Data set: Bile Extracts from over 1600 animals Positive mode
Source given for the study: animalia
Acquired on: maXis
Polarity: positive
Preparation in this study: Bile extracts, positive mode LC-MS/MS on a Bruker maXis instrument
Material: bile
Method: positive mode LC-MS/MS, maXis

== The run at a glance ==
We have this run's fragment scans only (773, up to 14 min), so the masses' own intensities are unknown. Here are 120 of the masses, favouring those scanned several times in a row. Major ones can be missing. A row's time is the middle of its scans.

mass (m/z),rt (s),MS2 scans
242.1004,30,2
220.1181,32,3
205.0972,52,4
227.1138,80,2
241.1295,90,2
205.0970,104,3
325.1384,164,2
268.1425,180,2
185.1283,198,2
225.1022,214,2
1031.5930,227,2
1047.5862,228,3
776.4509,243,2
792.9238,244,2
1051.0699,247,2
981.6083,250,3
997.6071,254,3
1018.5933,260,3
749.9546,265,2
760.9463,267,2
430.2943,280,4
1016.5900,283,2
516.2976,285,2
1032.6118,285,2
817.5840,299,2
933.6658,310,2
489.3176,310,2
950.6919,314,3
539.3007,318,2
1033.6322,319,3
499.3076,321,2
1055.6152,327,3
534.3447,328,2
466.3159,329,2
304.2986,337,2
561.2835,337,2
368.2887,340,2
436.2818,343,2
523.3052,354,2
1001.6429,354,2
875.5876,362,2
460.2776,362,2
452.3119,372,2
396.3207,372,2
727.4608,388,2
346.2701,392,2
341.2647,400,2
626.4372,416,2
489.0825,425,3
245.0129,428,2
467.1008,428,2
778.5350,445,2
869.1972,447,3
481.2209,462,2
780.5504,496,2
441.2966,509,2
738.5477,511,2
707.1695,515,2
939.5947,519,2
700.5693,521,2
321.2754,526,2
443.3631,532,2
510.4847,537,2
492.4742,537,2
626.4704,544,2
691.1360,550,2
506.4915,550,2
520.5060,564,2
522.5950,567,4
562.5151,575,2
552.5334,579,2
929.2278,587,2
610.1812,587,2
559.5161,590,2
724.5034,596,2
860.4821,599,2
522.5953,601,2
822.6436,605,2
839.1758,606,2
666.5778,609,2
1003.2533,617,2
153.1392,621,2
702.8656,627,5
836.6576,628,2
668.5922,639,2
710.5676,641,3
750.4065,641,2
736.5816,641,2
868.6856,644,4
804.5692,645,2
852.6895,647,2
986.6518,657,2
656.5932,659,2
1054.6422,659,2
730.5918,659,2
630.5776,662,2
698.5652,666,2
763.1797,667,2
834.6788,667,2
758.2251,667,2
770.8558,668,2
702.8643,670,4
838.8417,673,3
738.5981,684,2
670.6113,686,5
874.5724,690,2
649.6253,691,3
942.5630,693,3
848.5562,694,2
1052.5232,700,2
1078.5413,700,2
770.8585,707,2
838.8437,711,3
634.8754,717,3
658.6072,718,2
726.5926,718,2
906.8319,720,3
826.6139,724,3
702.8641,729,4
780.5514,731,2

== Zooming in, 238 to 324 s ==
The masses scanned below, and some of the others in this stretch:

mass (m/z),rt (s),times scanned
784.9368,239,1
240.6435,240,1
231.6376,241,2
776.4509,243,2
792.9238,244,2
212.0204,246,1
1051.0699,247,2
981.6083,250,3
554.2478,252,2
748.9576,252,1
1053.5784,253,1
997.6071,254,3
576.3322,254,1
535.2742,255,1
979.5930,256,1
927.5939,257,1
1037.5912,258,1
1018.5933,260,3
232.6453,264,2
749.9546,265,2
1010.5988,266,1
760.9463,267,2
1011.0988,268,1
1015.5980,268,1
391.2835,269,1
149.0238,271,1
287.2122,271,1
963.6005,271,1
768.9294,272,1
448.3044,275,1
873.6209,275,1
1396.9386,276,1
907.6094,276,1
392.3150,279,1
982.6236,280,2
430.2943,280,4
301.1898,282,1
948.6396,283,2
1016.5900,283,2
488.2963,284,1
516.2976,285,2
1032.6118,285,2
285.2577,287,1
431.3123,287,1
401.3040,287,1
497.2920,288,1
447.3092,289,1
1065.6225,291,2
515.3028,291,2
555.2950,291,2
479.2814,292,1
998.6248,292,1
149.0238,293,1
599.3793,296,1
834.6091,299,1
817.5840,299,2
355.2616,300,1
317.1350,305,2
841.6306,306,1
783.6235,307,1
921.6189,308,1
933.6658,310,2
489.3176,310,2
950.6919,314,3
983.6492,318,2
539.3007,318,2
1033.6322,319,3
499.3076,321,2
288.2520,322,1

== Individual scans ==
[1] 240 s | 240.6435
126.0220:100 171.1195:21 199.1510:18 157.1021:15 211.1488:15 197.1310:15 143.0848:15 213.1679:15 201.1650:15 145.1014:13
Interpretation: Formula: undetermined. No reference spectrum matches.

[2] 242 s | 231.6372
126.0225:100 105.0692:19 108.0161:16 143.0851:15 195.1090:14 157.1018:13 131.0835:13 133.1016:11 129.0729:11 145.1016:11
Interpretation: Formula: undetermined. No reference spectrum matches.

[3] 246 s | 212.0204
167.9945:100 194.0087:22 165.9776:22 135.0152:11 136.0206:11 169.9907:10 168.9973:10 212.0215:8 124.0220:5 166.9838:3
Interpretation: Likely 2-(1,3-benzothiazol-2-ylsulfanyl)ethanol, OCCSc1nc2ccccc2s1 (C9H9NOS2, [M+H]+). (p = 0.73). Likely class: Benzothiazoles.
Possible structures for C9H9NOS2 [M+H]+ (probability): 2-(1,3-benzothiazol-2-ylsulfanyl)ethanol, OCCSc1nc2ccccc2s1: 73% | 1-(1,3-benzothiazol-2-ylsulfanyl)ethanol, CC(O)Sc1nc2ccccc2s1: 3% | 2-(2,1-benzothiazol-3-ylsulfanyl)ethanol, OCCSc1snc2ccccc12: 3% | not listed: 21%
Annotated peaks: 212.0215 C9H10NOS2+ precursor | 194.0087 C9H8NS2+ loss of H2O | 167.9945 C7H6NS2+ loss of C2H4O | 165.9776 C7H4NS2+ loss of C2H6O | 136.0206 C7H6NS+ (piece *c1nc2ccccc2s1) | 124.0220 C6H6NS+ loss of C3H4OS

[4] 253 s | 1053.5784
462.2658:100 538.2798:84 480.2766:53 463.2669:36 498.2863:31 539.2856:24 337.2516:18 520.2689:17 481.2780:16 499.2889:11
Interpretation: Ion formula C52H90N2NaO14S2+; adduct and structure open. (p = 1.00) Likely class: Steroids and steroid derivatives.

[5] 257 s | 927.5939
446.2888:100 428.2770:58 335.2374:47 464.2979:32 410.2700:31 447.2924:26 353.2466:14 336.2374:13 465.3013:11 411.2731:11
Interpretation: Best ion formula, uncertain: C52H83N2O12+. (p = 0.86). Likely class: Steroids and steroid derivatives.
Annotated peaks: 446.2888 C26H40NO5+ | 428.2770 C26H38NO4+ | 410.2700 C26H36NO3+ | 336.2374 C16H34NO6+ | 335.2374 C24H31O+

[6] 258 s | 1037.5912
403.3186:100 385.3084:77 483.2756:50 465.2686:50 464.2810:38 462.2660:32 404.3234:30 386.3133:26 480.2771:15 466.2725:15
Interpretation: Best ion formula, uncertain: C52H93O16S2+. This scan alone may not settle the call. (p = 0.86).
Annotated peaks: 403.3186 C26H43O3+ | 385.3084 C26H41O2+

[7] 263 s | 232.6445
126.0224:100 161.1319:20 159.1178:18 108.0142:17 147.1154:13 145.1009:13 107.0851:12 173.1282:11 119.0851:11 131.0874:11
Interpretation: Formula: undetermined. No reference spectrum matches.

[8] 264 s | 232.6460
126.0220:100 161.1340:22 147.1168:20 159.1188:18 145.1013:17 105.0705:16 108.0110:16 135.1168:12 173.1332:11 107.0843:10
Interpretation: Formula: undetermined. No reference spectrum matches.

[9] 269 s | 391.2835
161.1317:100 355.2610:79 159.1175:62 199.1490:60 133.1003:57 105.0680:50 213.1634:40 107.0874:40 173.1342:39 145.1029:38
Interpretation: Likely formula C24H38O4 ([M+H]+, ion C24H39O4+). (p = 0.79). Likely class: Steroids and steroid derivatives.
Possible structures (probability): CC(CCC(=O)O)C1CCC2C3CC(=O)C4CC(O)CCC4(C)C3CCC12C as [M+H]+: 16% | 3beta,7beta-Dihydroxychol-5-en-24-oic Acid, CC(CCC(=O)O)C1CCC2C3C(O)C=C4CC(O)CCC4(C)C3CCC12C as [M+H]+: 6% | Muricholic acid, CC(CCC(=O)O)C1CCC2C3C(O)C(O)C4CC(O)CCC4(C)C3CCC12C as [M+H-H2O]+: 4% | 12alpha-hydroxy-3-oxo-5beta-cholan-24-oate, CC(CCC(=O)O)C1CCC2C3CCC4CC(=O)CCC4(C)C3CC(O)C12C as [M+H]+: 4% | not listed: 70%
Annotated peaks: 355.2610 C24H35O2+ loss of 2 H2O | 213.1634 C16H21+ loss of C8H18O4 | 199.1490 C15H19+ loss of C9H20O4 | 161.1317 C12H17+ | 159.1175 C12H15+ | 133.1003 C10H13+

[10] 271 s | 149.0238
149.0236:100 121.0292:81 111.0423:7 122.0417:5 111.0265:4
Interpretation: Ion formula C8H5O3+; adduct and structure open. May be an in-source fragment. (p = 0.96).
Annotated peaks: 149.0236 C8H5O3+ precursor | 121.0292 C7H5O2+ loss of CO

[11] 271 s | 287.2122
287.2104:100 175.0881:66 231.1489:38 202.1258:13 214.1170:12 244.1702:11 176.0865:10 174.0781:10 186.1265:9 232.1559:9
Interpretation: Precursor loses C4H8 to 231.1489. Ranked ion formulas (unconfirmed): C18H27N2O+ 0.78. If right, neutral C18H26N2O, [M+H]+. Under C18H27N2O+: assigned ions: 244.1702 C16H22NO+, 231.1489 C14H19N2O+, 186.1265 C13H16N+, 175.0881 C10H11N2O+. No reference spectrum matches.

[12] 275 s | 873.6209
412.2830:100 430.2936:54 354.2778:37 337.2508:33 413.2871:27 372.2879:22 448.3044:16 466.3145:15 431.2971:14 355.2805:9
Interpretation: Likely formula C50H81NO10 ([M+NH4]+, ion C50H85N2O10+). (p = 0.74).
Possible structures (probability): CC(CCC(=O)NCC(=O)OC1CCC2(C)C(C1)CC(O)C1C2CC(O)C2(C)C(C(C)CCC(=O)O)CCC12)C1CCC2C3C(O)CC4CC(O)CCC4(C)C3CC(O)C12C as [M+NH4]+: 20% | CC(CCC(=O)NC(O)C(O)NC(=O)CCC(C)C1CCC2C3C(O)CC4CC(O)CCC4(C)C3CC(O)C12C)C1CCC2C3C(O)CC4CC(O)CCC4(C)C3CC(O)C12C as [M+H]+ (in silico): 6% | CC(CCC(=O)OC1CCC2(C)C(C1)CC(O)C1C2CC(O)C2(C)C(C(C)CCC(=O)NCC(=O)O)CCC12)C1CCC2C3C(O)CC4CC(O)CCC4(C)C3CC(O)C12C as [M+NH4]+: 5% | not listed: 69%
Annotated peaks: 448.3044 C26H42NO5+ | 430.2936 C26H40NO4+ | 412.2830 C26H38NO3+ | 372.2879 C24H38NO2+ | 354.2778 C24H36NO+

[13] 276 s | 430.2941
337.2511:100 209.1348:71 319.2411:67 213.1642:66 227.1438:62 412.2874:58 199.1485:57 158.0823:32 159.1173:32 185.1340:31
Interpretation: Ion formula C26H40NO4+; adduct and structure open. (p = 1.00). Likely class: Steroids and steroid derivatives.
Annotated peaks: 412.2874 C26H38NO3+ loss of H2O | 337.2511 C24H33O+ loss of C2H7NO3 | 319.2411 C24H31+ | 227.1438 C16H19O+ | 213.1642 C16H21+ | 199.1485 C15H19+ | 185.1340 C14H17+ | 159.1173 C12H15+ | 158.0823 C7H12NO3+

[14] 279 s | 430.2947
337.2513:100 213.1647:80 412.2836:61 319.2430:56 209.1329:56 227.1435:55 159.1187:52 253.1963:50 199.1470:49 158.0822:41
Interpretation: Ion formula C26H40NO4+; adduct and structure open. (p = 1.00). Likely class: Steroids and steroid derivatives.
Annotated peaks: 412.2836 C26H38NO3+ loss of H2O | 337.2513 C24H33O+ loss of C2H7NO3 | 319.2430 C24H31+ | 253.1963 C19H25+ loss of C7H15NO4 | 227.1435 C16H19O+ | 213.1647 C16H21+ | 209.1329 C16H17+ | 199.1470 C15H19+ | 158.0822 C7H12NO3+

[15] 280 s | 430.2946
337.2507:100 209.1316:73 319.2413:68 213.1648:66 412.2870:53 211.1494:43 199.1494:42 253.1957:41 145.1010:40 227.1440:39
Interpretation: Ion formula C26H40NO4+; adduct and structure open. (p = 1.00). Likely class: Steroids and steroid derivatives.
Annotated peaks: 412.2870 C26H38NO3+ loss of H2O | 337.2507 C24H33O+ loss of C2H7NO3 | 319.2413 C24H31+ | 253.1957 C19H25+ loss of C7H15NO4 | 227.1440 C16H19O+ | 213.1648 C16H21+ | 211.1494 C16H19+ | 209.1316 C16H17+ | 199.1494 C15H19+ | 145.1010 C11H13+

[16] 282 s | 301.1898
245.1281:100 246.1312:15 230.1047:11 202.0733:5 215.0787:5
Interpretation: Likely formula C18H24N2O2 ([M+H]+, ion C18H25N2O2+). (p = 0.75).
Annotated peaks: 245.1281 C14H17N2O2+ loss of C4H8

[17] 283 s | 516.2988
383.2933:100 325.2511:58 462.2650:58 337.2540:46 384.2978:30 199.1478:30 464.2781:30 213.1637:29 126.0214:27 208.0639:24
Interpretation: Best ion formula, uncertain: C26H46NO7S+. (p = 0.61). Likely class: Steroids and steroid derivatives.
Annotated peaks: 462.2650 C26H40NO4S+ loss of 3 H2O | 325.2511 C23H33O+ | 213.1637 C16H21+ | 208.0639 C7H14NO4S+ | 199.1478 C15H19+ | 126.0214 C2H8NO3S+

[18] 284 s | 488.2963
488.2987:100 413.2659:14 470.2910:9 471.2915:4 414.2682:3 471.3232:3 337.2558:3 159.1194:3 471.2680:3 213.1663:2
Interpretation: Tentatively glycocholic acid, CC(CCC(=O)NCC(=O)O)C1CCC2C3C(O)CC4CC(O)CCC4(C)C3CC(O)C12C or a related isomer (C26H43NO6, [M+Na]+). (p = 0.58). Likely class: Steroids and steroid derivatives.
Possible structures for C26H43NO6 [M+Na]+ (probability): glycocholic acid, CC(CCC(=O)NCC(=O)O)C1CCC2C3C(O)CC4CC(O)CCC4(C)C3CC(O)C12C: 7% | CNC(=O)OC1CCC2(C)C(C1)CC(O)C1C2CC(O)C2(C)C(C(C)CCC(=O)O)CCC12: 5% | CC(CCC(=O)NCC(=O)O)C1CCC2C3CC(O)C4CC(O)CCC4(C)C3CC(O)C12C: 4% | not listed: 84%
Annotated peaks: 488.2987 C26H43NNaO6+ precursor | 471.2680 C26H40NaO6+ loss of NH3 | 470.2910 C26H41NNaO5+ loss of H2O | 413.2659 C24H38NaO4+ loss of C2H5NO2 | 337.2558 C17H37O6+ loss of C9H6NNa

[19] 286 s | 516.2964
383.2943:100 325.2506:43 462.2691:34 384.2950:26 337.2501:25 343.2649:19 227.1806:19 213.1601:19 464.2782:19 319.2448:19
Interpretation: Tentatively Taurocholic acid, CC(CCC(=O)NCCS(=O)(=O)O)C1CCC2C3C(O)CC4CC(O)CCC4(C)C3CC(O)C12C or a related isomer (C26H45NO7S, [M+H]+). (p = 0.57). Likely class: Steroids and steroid derivatives.
Annotated peaks: 462.2691 C26H40NO4S+ loss of 3 H2O | 383.2943 C23H43O2S+ loss of C3H3NO5 | 337.2501 C24H33O+ | 325.2506 C23H33O+

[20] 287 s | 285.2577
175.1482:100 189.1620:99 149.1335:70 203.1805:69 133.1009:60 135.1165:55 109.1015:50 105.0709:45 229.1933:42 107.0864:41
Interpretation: Ion formula C21H33+; adduct and structure open. (p = 1.00).
Annotated peaks: 229.1933 C17H25+ loss of C4H8 | 203.1805 C15H23+ loss of C6H10 | 189.1620 C14H21+ loss of C7H12 | 175.1482 C13H19+ loss of C8H14 | 149.1335 C11H17+ loss of C10H16 | 135.1165 C10H15+ loss of C11H18 | 133.1009 C10H13+ loss of C11H20 | 109.1015 C8H13+ loss of C13H20 | 107.0864 C8H11+ loss of C13H22 | 105.0709 C8H9+ loss of C13H24

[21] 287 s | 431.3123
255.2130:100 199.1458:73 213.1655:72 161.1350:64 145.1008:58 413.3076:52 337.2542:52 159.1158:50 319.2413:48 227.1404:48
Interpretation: Best ion formula, uncertain: C27H43O4+. (p = 0.82).
Annotated peaks: 413.3076 C27H41O3+ loss of H2O | 337.2542 C24H33O+ | 319.2413 C24H31+ | 255.2130 C19H27+ loss of C8H16O4 | 213.1655 C16H21+ | 159.1158 C12H15+ | 145.1008 C11H13+

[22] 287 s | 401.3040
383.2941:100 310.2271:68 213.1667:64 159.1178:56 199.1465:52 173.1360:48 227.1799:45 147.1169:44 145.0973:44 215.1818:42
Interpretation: Ion formula C26H41O3+; adduct and structure open. (p = 1.00). Likely class: Steroids and steroid derivatives.
Annotated peaks: 383.2941 C26H39O2+ loss of H2O | 227.1799 C17H23+ loss of C9H18O3 | 199.1465 C15H19+ | 159.1178 C12H15+ | 147.1169 C11H15+

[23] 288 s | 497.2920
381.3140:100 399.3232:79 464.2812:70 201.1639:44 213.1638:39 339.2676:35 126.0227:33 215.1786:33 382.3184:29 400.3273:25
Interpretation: Ion formula C27H45O6S+; adduct and structure open. (p = 0.95). Likely class: Steroids and steroid derivatives.
Annotated peaks: 399.3232 C27H43O2+ loss of H2O4S | 339.2676 C24H35O+ | 215.1786 C16H23+ | 213.1638 C16H21+ | 201.1639 C15H21+

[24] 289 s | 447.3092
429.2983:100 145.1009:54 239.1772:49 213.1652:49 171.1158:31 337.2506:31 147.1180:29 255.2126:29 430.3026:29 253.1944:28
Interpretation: Level 3: related to the [M+H-2H2O]+ ion of Varanic acid, CC(CCC(O)C(C)C(=O)O)C1CCC2C3C(O)CC4CC(O)CCC4(C)C3CC(O)C12C, with +O (+15.9949 Da). Ion formula C27H43O5+. Likely change: an extra oxygen (hydroxylated or oxidized form). The link is tentative.
Annotated peaks: 429.2983 C27H41O4+ loss of H2O | 337.2506 C24H33O+ | 255.2126 C19H27+ loss of C8H16O5 | 253.1944 C19H25+ loss of C8H18O5 | 239.1772 C18H23+ | 213.1652 C16H21+ | 171.1158 C13H15+ | 147.1180 C11H15+ | 145.1009 C11H13+

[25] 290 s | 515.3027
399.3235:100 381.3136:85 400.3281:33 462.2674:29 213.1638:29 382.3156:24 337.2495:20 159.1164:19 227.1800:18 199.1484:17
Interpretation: Ion formula C27H47O7S+; adduct and structure open. Some main peaks are unassigned, so the spectrum may be mixed.

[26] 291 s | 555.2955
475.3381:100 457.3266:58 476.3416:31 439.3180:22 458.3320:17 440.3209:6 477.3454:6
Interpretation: Likely formula C27H48O8S ([M+Na]+, ion C27H48NaO8S+). (p = 0.98). Likely class: Steroids and steroid derivatives.
Annotated peaks: 475.3381 C27H48NaO5+ loss of SO3 | 457.3266 C27H46NaO4+ loss of H2O4S | 439.3180 C24H48NaO3S+ loss of C3O5

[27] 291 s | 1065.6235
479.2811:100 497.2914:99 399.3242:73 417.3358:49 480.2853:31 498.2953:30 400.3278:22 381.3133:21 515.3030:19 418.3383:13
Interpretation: Ion formula C54H97O16S2+; adduct and structure open. (p = 1.00). Likely class: Steroids and steroid derivatives.
Possible structures for C27H48O8S [2M+H]+ (probability): 5b-Cyprinol sulfate, CC(CCCC(CO)COS(=O)(=O)O)C1CCC2C3C(O)CC4CC(O)CCC4(C)C3CC(O)C12C: 24% | CC(CCCC(CO)COS(=O)(=O)O)C1CCC2C3C(O)CC4CC(O)CCC4(C)C3C(O)CC12C: 7% | CC(CCCC(C)(O)COS(=O)(=O)O)C1CCC2C3C(O)CC4CC(O)CCC4(C)C3CC(O)C12C: 3% | not listed: 66%
Annotated peaks: 399.3242 C27H43O2+ | 381.3133 C27H41O+

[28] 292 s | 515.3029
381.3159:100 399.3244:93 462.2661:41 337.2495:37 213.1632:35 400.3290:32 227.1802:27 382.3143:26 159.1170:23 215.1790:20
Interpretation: Ion formula C27H47O7S+; adduct and structure open. (p = 1.00). Likely class: Steroids and steroid derivatives.
Annotated peaks: 381.3159 C24H45OS+ loss of C3H2O6 | 337.2495 C24H33O+ | 227.1802 C17H23+ | 215.1790 C16H23+ | 213.1632 C16H21+ | 159.1170 C12H15+

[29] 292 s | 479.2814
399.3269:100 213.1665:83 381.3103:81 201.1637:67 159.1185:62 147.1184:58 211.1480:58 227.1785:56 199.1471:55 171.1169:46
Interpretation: Likely formula C27H46O7S ([M+H-2H2O]+, ion C27H43O5S+). (p = 0.79). Likely class: Steroids and steroid derivatives.
Annotated peaks: 399.3269 C27H43O2+ loss of SO3 | 227.1785 C17H23+ | 213.1665 C13H25S+ | 211.1480 C16H19+ | 201.1637 C15H21+ | 199.1471 C15H19+ | 171.1169 C13H15+ | 159.1185 C9H19S+

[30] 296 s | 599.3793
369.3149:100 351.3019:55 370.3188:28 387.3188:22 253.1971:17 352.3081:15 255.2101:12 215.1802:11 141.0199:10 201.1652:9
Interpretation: Likely formula C32H54O10 ([M+H]+, ion C32H55O10+). (p = 0.94). Likely class: Steroids and steroid derivatives.
Annotated peaks: 369.3149 C26H41O+ | 255.2101 C19H27+ | 253.1971 C19H25+ | 215.1802 C16H23+ | 201.1652 C15H21+

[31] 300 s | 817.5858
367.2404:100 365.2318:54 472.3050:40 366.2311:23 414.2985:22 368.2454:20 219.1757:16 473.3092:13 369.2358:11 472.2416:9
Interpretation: Best ion formula, uncertain: C48H81O10+. This scan alone may not settle the call. (p = 0.75).
Annotated peaks: 367.2404 C28H31+ | 365.2318 C21H33O5+ | 219.1757 C15H23O+

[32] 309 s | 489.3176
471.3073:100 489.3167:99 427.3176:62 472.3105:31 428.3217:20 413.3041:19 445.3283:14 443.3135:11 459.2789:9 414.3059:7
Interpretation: Likely formula C27H46O6 ([M+Na]+, ion C27H46NaO6+). (p = 0.97). Likely class: Steroids and steroid derivatives.
Possible structures for C27H46O6 [M+Na]+ (probability): CC(CCC(O)C(C)C(=O)O)C1CCC2C3C(O)CC4CC(O)CCC4(C)C3CC(O)C12C: 7% | CC(CCCC(C)(O)C(=O)O)C1CCC2C3C(O)CC4CC(O)CCC4(C)C3CC(O)C12C: 5% | not listed: 88%
Annotated peaks: 489.3167 C27H46NaO6+ precursor | 471.3073 C27H44NaO5+ loss of H2O | 445.3283 C26H46NaO4+ loss of CO2 | 443.3135 C26H44NaO4+ loss of CH2O2 | 427.3176 C26H44NaO3+ loss of CH2O3

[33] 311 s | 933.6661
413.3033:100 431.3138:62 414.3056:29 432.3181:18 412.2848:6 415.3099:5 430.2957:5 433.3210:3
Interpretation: Ion formula C54H93O12+; adduct and structure open. (p = 0.99). Likely class: Steroids and steroid derivatives.
Annotated peaks: 431.3138 C27H43O4+ | 413.3033 C27H41O3+

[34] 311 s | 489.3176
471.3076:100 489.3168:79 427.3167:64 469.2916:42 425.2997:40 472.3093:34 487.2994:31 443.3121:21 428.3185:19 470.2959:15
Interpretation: Likely formula C27H46O6 ([M+Na]+, ion C27H46NaO6+). (p = 0.94). Likely class: Steroids and steroid derivatives.
Annotated peaks: 489.3168 C27H46NaO6+ precursor | 471.3076 C27H44NaO5+ loss of H2O | 443.3121 C26H44NaO4+ loss of CH2O2 | 427.3167 C26H44NaO3+ loss of CH2O3 | 425.2997 C26H42NaO3+ loss of CH2O2 + H2O

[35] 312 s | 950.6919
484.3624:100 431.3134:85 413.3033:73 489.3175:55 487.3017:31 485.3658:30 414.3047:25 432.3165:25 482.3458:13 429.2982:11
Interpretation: Comes out with scan 32, and together they fit one molecule, C27H46O6, as [M+Na]+ there and [2M+NH4]+ here. The ion is then C54H96NO12+.
Annotated peaks: 484.3624 C27H50NO6+ | 431.3134 C27H43O4+ | 429.2982 C27H41O4+ | 413.3033 C27H41O3+

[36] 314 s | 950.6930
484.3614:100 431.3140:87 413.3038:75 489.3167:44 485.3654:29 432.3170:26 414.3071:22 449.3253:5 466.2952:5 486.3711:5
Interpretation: Elutes with scan 32, and the two masses fit one molecule, C27H46O6, as [M+Na]+ there and [2M+NH4]+ here. That would make the ion C54H96NO12+.
Annotated peaks: 466.2952 C29H40NO4+ | 449.3253 C27H45O5+ | 431.3140 C27H43O4+ | 413.3038 C27H41O3+

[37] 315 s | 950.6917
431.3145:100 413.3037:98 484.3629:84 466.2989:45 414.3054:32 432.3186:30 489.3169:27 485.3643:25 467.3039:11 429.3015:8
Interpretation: Elutes with scan 32, and together they fit one molecule, C27H46O6, as [M+Na]+ there and [2M+NH4]+ here. The ion is then C54H96NO12+.
Annotated peaks: 484.3629 C27H50NO6+ | 431.3145 C27H43O4+ | 429.3015 C27H41O4+ | 413.3037 C27H41O3+

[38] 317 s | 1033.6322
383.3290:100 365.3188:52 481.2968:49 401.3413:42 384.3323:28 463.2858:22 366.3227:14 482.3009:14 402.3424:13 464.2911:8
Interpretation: Best ion formula, uncertain: C54H97O14S2+. (p = 0.57).
Annotated peaks: 383.3290 C27H43O+ | 365.3188 C27H41+

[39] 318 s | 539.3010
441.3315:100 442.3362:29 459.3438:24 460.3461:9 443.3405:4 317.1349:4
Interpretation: Likely formula C27H48O7S ([M+Na]+, ion C27H48NaO7S+). (p = 0.99). Likely class: Steroids and steroid derivatives.
Annotated peaks: 459.3438 C27H48NaO4+ loss of SO3 | 441.3315 C27H46NaO3+ loss of H2O4S

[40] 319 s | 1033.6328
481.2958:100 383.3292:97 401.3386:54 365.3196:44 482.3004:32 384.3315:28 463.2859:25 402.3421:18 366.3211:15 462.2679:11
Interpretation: Best ion formula, uncertain: C54H97O14S2+. (p = 0.57).
Annotated peaks: 401.3386 C27H45O2+ | 383.3292 C27H43O+ | 365.3196 C27H41+

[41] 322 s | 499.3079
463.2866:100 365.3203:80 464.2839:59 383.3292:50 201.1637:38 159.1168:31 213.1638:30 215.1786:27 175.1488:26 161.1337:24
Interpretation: Best ion formula, uncertain: C27H47O6S+. (p = 0.76). Likely class: Steroids and steroid derivatives.
Annotated peaks: 463.2866 C27H43O4S+ loss of 2 H2O | 365.3203 C24H45S+ loss of C3H2O6 | 215.1786 C16H23+ | 213.1638 C16H21+ | 201.1637 C15H21+ | 175.1488 C13H19+ | 161.1337 C12H17+ | 159.1168 C12H15+

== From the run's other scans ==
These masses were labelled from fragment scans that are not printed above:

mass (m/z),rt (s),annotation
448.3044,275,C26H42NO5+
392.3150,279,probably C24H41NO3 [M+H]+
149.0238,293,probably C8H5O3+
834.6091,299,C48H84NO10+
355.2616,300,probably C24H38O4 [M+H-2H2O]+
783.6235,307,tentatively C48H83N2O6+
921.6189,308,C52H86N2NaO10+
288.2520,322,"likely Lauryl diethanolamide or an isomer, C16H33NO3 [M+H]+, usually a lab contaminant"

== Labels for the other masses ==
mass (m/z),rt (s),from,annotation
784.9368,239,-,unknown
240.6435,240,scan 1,unknown
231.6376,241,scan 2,unknown
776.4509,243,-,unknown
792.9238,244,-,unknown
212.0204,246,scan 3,"likely 2-(1,3-benzothiazol-2-ylsulfanyl)ethanol, C9H9NOS2 [M+H]+, usually a lab contaminant"
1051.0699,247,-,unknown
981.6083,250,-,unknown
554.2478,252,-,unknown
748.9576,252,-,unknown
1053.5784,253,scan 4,C52H90N2NaO14S2+
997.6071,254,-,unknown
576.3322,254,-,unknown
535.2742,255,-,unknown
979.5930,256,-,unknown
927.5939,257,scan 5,tentatively C52H83N2O12+
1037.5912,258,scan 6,tentatively C52H93O16S2+
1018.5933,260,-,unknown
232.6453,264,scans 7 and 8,unknown
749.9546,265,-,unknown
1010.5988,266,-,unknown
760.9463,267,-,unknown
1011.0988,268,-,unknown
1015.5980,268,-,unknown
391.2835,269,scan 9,probably C24H38O4 [M+H]+
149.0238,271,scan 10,probably C8H5O3+
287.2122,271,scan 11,unknown
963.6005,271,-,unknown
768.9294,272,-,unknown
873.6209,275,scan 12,probably C50H81NO10 [M+NH4]+
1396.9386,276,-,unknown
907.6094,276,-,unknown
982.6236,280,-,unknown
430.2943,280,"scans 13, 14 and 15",C26H40NO4+
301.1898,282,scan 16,probably C18H24N2O2 [M+H]+
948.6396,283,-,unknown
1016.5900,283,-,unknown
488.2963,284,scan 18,"tentatively glycocholic acid or an isomer, C26H43NO6 [M+Na]+"
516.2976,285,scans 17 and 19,"tentatively Taurocholic acid or an isomer, C26H45NO7S [M+H]+"
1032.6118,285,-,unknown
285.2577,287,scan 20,C21H33+
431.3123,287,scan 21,tentatively C27H43O4+
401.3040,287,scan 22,C26H41O3+
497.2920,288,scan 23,C27H45O6S+
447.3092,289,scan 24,C27H43O5+
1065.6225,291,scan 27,C54H97O16S2+
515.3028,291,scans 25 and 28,probably C27H47O7S+ (the spectrum may be mixed)
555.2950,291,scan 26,probably C27H48O8S [M+Na]+
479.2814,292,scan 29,probably C27H46O7S [M+H-2H2O]+
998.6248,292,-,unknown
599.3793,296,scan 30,probably C32H54O10 [M+H]+
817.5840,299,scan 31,tentatively C48H81O10+
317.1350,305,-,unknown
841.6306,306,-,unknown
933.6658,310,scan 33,C54H93O12+
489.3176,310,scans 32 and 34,probably C27H46O6 [M+Na]+
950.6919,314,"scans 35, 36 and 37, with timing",probably [2M+NH4]+ of the molecule that gives 489.3176 (C27H46O6)
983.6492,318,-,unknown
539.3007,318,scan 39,probably C27H48O7S [M+Na]+
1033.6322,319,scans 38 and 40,tentatively C54H97O14S2+
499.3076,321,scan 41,tentatively C27H47O6S+

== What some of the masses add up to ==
- At 310 s, 2 masses probably come from one molecule, C27H46O6: 489.3176 [M+Na]+ and 950.6919 [2M+NH4]+.